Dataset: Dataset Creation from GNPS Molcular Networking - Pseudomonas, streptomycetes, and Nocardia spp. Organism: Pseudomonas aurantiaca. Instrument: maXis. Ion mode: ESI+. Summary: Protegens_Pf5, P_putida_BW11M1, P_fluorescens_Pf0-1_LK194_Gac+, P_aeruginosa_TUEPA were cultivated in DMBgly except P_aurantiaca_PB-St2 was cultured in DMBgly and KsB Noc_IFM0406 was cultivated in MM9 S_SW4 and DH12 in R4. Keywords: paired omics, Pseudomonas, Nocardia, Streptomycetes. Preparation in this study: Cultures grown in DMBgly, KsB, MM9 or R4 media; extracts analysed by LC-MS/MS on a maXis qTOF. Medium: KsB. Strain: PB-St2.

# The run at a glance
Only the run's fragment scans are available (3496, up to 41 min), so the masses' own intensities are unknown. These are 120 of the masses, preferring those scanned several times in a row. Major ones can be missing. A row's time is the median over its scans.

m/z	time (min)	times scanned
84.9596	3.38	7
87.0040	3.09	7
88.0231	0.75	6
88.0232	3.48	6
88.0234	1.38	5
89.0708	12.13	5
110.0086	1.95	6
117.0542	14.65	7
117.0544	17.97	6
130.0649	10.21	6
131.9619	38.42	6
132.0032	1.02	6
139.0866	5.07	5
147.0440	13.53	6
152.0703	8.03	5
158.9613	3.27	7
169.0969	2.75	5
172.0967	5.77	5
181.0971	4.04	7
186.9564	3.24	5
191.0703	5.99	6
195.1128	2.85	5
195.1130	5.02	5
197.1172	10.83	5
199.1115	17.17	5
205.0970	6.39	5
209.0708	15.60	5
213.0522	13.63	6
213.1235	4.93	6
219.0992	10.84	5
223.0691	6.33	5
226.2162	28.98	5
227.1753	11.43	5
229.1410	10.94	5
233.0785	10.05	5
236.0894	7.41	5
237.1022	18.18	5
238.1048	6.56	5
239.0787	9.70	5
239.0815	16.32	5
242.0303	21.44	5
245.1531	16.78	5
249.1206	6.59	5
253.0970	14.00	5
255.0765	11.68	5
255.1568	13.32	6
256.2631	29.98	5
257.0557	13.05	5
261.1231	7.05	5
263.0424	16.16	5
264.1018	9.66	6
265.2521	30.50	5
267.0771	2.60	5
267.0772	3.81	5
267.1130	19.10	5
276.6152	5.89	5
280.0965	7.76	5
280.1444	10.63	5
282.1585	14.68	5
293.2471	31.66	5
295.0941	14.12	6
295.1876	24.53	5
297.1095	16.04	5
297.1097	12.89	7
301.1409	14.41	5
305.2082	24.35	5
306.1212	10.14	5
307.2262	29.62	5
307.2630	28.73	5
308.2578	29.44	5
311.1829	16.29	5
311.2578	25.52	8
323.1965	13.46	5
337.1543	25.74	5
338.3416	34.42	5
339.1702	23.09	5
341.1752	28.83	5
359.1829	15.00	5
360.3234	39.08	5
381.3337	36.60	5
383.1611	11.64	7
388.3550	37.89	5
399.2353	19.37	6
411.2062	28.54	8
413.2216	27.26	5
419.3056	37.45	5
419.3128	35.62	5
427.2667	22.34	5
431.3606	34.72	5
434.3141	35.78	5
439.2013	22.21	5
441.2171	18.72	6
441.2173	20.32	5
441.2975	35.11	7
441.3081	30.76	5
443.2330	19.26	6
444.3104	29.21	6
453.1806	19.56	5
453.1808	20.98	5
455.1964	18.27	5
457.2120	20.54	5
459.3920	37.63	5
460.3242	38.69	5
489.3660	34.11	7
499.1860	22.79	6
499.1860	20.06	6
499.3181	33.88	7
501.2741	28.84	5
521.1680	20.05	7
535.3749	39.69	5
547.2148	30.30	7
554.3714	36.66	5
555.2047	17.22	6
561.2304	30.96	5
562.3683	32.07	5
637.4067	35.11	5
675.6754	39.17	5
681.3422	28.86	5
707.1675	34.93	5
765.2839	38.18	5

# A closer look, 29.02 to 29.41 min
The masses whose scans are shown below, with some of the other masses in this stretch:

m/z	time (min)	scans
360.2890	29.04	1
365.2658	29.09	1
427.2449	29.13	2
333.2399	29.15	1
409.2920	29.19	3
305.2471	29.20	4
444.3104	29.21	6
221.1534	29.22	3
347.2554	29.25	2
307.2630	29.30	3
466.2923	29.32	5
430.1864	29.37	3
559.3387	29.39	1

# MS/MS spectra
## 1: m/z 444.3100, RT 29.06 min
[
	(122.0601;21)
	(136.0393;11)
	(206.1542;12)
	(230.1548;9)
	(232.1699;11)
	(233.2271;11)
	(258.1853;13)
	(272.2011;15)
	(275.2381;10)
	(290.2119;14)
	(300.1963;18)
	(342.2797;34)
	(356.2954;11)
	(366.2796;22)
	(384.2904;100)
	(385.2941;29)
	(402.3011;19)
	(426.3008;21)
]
The ion is C27H42NO4+. Estimated probability 1.00.

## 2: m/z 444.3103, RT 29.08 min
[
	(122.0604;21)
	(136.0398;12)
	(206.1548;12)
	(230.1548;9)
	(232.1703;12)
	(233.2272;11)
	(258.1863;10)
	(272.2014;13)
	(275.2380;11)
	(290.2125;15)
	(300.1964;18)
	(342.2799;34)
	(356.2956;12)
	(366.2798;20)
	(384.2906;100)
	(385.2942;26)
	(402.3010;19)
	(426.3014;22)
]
The ion is C27H42NO4+. Estimated probability 1.00.

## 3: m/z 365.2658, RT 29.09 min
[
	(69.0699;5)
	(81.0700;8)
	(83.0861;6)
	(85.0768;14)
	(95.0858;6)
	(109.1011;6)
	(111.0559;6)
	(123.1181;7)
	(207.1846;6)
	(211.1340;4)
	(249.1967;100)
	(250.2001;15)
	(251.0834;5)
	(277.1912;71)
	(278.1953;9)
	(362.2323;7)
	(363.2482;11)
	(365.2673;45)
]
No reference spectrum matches. No confident formula. Fragments with one fitting formula: 111.0559 C5H7N2O+, 109.1011 C8H13+, 85.0768 C4H9N2+, 83.0861 C6H11+, 81.0700 C6H9+.

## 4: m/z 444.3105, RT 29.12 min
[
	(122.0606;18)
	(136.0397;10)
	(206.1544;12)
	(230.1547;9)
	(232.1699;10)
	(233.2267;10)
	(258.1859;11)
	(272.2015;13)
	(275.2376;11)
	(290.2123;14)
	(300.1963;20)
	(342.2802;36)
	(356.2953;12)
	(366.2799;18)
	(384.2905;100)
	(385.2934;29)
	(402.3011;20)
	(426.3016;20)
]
The ion is C27H42NO4+. Estimated probability 1.00.

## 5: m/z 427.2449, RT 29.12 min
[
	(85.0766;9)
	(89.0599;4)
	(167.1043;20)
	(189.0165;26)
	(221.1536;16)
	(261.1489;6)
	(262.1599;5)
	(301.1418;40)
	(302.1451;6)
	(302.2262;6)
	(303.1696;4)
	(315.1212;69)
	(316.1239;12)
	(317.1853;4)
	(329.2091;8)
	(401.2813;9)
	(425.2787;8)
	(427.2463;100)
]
C24H36NaO5+; most likely C24H36O5 as [M+Na]+. No structure assigned. Estimated probability 0.94. Likely class: Benzene and substituted derivatives.
Chance of each structure for C24H36O5 [M+Na]+:
  2-O-octanoyl 1-O-octyl benzene-1,2-dicarboxylate, CCCCCCCCOC(=O)c1ccccc1C(=O)OC(=O)CCCCCCC 0.13
  other 0.87

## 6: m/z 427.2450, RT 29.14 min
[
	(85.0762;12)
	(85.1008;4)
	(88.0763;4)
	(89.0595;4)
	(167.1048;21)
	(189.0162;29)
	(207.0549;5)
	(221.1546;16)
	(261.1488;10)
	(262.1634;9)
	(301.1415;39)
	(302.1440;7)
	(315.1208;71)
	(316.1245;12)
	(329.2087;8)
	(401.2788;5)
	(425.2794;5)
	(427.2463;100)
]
C24H36NaO5+; most likely C24H36O5 as [M+Na]+. No structure assigned. Estimated probability 0.94.
Chance of each structure for C24H36O5 [M+Na]+:
  2-O-octanoyl 1-O-octyl benzene-1,2-dicarboxylate, CCCCCCCCOC(=O)c1ccccc1C(=O)OC(=O)CCCCCCC 0.13
  other 0.87

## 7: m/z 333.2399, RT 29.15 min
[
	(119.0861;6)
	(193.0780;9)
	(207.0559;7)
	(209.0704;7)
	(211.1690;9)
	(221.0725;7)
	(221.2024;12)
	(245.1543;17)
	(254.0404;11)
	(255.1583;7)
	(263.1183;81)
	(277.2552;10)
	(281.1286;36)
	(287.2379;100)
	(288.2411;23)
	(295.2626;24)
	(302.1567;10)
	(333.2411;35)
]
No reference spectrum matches. No confident formula. Fragments with one fitting formula: 119.0861 C9H11+.

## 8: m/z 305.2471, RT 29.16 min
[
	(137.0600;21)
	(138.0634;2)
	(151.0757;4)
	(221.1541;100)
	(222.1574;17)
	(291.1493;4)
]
The ion is C20H33O2+. Estimated probability 0.98.

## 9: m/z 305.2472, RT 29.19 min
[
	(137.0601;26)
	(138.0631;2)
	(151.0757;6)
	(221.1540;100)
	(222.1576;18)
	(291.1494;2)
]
The ion is C20H33O2+. Estimated probability 0.98.

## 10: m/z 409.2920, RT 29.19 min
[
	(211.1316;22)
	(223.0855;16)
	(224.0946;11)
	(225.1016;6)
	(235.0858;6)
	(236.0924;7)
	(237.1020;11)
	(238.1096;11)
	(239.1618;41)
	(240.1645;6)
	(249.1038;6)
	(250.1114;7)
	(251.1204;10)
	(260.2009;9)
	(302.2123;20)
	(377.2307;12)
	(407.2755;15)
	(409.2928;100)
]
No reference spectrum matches. No confident formula.

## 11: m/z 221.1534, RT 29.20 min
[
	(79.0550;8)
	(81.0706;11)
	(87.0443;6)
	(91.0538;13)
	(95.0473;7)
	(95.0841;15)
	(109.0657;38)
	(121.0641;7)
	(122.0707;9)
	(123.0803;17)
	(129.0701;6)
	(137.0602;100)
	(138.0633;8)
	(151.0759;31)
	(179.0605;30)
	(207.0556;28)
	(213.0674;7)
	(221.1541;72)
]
The ion is C14H21O2+. Estimated probability 1.00.

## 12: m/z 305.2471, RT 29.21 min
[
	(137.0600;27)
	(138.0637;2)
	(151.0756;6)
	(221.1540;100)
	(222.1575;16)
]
The ion is C20H33O2+. Estimated probability 0.98.

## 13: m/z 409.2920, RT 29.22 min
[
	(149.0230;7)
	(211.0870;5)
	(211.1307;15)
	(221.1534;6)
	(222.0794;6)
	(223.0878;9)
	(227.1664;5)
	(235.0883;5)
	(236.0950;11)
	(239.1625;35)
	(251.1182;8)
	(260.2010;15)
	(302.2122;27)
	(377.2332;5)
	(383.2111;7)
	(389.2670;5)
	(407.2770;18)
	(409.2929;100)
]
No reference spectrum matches. No confident formula.

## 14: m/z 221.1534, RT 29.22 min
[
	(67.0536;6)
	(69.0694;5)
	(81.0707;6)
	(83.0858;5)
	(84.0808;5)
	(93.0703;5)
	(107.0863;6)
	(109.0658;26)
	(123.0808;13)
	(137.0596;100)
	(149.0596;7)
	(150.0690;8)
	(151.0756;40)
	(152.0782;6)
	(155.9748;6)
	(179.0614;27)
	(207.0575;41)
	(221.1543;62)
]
The ion is C14H21O2+. Estimated probability 1.00.

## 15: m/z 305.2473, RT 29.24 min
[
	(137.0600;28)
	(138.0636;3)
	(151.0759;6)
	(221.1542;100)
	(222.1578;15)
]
Assigned product ions: 221.1542 C14H21O2+, 137.0600 C8H9O2+. The ion is C20H33O2+. Estimated probability 0.98.

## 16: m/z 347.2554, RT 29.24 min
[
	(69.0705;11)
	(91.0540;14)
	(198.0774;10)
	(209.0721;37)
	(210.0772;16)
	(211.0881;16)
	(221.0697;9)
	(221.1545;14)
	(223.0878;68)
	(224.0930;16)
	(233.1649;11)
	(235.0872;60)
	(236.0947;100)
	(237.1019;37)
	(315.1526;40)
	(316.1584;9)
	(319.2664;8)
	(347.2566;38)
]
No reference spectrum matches. No confident formula. Fragments with one fitting formula: 91.0540 C7H7+, 69.0705 C5H9+.

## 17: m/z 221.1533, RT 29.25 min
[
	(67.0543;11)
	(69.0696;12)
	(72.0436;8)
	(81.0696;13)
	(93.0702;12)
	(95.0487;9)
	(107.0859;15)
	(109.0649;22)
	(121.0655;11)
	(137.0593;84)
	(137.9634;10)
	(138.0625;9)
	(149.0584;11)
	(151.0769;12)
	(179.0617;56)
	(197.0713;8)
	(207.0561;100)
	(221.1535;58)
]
Fragments: 137.0593 C8H9O2+, 109.0649 C7H9O+, 107.0859 C8H11+, 93.0702 C7H9+, 81.0696 C6H9+, 69.0696 C5H9+. The ion is C14H21O2+.

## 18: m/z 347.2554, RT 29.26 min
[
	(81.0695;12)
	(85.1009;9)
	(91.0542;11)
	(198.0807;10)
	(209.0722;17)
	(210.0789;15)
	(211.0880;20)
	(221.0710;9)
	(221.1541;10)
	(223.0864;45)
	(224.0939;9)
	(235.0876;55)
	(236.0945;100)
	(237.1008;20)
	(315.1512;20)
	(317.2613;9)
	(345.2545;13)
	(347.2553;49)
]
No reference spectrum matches. No confident formula. Fragments with one fitting formula: 91.0542 C7H7+, 85.1009 C6H13+, 81.0695 C6H9+.

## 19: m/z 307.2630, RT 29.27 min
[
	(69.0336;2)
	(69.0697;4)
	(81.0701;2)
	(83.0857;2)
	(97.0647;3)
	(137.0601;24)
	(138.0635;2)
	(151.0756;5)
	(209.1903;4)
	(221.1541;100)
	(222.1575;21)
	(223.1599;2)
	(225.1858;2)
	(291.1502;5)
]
Fragment formulas: 221.1541 C14H21O2+, 209.1903 C14H25O+, 151.0756 C9H11O2+, 137.0601 C8H9O2+. C20H35O2+; most likely C20H34O2 as [M+H]+. No structure assigned. Estimated probability 0.82.

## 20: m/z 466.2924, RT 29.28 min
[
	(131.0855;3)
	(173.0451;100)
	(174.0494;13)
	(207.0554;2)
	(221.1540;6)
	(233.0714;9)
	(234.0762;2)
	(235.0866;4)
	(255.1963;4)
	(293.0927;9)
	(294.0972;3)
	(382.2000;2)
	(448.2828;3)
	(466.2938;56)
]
The ion is C27H41NNaO4+. This ion alone may not settle the call. Estimated probability 0.94.

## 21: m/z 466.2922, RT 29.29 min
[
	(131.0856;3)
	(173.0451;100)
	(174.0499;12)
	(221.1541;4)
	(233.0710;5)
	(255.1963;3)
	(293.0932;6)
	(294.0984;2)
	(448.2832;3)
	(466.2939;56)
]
The ion is C27H41NNaO4+. This ion alone may not settle the call. Estimated probability 0.94.

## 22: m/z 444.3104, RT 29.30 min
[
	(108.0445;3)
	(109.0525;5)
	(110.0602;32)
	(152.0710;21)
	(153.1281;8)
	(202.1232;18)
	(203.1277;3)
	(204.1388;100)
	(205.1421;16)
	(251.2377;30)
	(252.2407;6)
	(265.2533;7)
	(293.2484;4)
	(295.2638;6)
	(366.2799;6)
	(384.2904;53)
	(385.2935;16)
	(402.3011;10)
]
The ion is C27H42NO4+. Estimated probability 0.96.

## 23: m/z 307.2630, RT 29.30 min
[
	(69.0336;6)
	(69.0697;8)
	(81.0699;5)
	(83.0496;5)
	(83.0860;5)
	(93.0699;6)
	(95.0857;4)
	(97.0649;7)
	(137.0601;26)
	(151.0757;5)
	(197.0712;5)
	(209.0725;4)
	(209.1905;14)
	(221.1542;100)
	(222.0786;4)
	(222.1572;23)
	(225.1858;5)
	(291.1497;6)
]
Fragment formulas: 221.1542 C14H21O2+, 209.1905 C14H25O+, 137.0601 C8H9O2+, 69.0697 C5H9+. C20H35O2+; most likely C20H34O2 as [M+H]+. No structure assigned. Estimated probability 0.82.

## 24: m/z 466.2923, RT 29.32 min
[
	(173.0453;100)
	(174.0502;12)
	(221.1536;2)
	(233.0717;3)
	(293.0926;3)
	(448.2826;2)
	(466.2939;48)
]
The ion is C27H41NNaO4+. This ion alone may not settle the call. Estimated probability 0.94.

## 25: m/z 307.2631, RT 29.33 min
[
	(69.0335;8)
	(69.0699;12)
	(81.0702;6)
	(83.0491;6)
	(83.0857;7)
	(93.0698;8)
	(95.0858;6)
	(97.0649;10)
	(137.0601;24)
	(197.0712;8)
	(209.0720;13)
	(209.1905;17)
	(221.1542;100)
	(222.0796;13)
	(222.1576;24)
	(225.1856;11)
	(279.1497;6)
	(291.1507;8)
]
Assigned product ions: 221.1542 C14H21O2+, 137.0601 C8H9O2+. C20H35O2+; most likely C20H34O2 as [M+H]+. No structure assigned. Estimated probability 0.82.

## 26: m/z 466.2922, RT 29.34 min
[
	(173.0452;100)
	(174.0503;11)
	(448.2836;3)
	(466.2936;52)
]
The ion is C27H41NNaO4+. This ion alone may not settle the call. Estimated probability 0.94.

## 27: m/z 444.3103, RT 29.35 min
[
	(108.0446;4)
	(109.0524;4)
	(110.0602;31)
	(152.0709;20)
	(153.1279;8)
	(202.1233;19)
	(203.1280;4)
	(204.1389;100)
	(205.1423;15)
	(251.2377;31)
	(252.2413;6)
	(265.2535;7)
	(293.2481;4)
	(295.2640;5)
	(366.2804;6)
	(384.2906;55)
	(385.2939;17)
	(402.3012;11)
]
The ion is C27H42NO4+. Estimated probability 0.96.

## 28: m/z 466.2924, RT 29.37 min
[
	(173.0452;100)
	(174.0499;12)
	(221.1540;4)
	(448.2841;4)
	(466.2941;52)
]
The ion is C27H41NNaO4+. This ion alone may not settle the call. Estimated probability 0.94.

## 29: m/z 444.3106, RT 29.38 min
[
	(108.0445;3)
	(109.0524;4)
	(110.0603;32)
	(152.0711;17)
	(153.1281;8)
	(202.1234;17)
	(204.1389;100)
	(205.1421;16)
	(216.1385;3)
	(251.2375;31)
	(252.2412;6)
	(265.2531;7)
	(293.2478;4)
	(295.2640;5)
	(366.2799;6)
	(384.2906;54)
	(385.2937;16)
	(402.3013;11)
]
Fragments: 384.2906 C25H38NO2+, 204.1389 C13H18NO+, 110.0603 C6H8NO+. The ion is C27H42NO4+. Estimated probability 0.96.

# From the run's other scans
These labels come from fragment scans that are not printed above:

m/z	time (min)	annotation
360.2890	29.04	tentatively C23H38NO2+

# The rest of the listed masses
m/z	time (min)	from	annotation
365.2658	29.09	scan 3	unlabelled
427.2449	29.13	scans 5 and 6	probably C24H36O5 [M+Na]+
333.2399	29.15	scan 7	unlabelled
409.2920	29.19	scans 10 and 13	unlabelled
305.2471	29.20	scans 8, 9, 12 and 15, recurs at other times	C20H33O2+ (perhaps background, or a peak's tail)
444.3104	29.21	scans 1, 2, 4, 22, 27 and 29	C27H42NO4+
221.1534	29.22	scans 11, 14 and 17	C14H21O2+
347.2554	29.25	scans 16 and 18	unlabelled
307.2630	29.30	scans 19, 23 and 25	probably C20H34O2 [M+H]+
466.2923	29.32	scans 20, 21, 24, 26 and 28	probably C27H41NNaO4+
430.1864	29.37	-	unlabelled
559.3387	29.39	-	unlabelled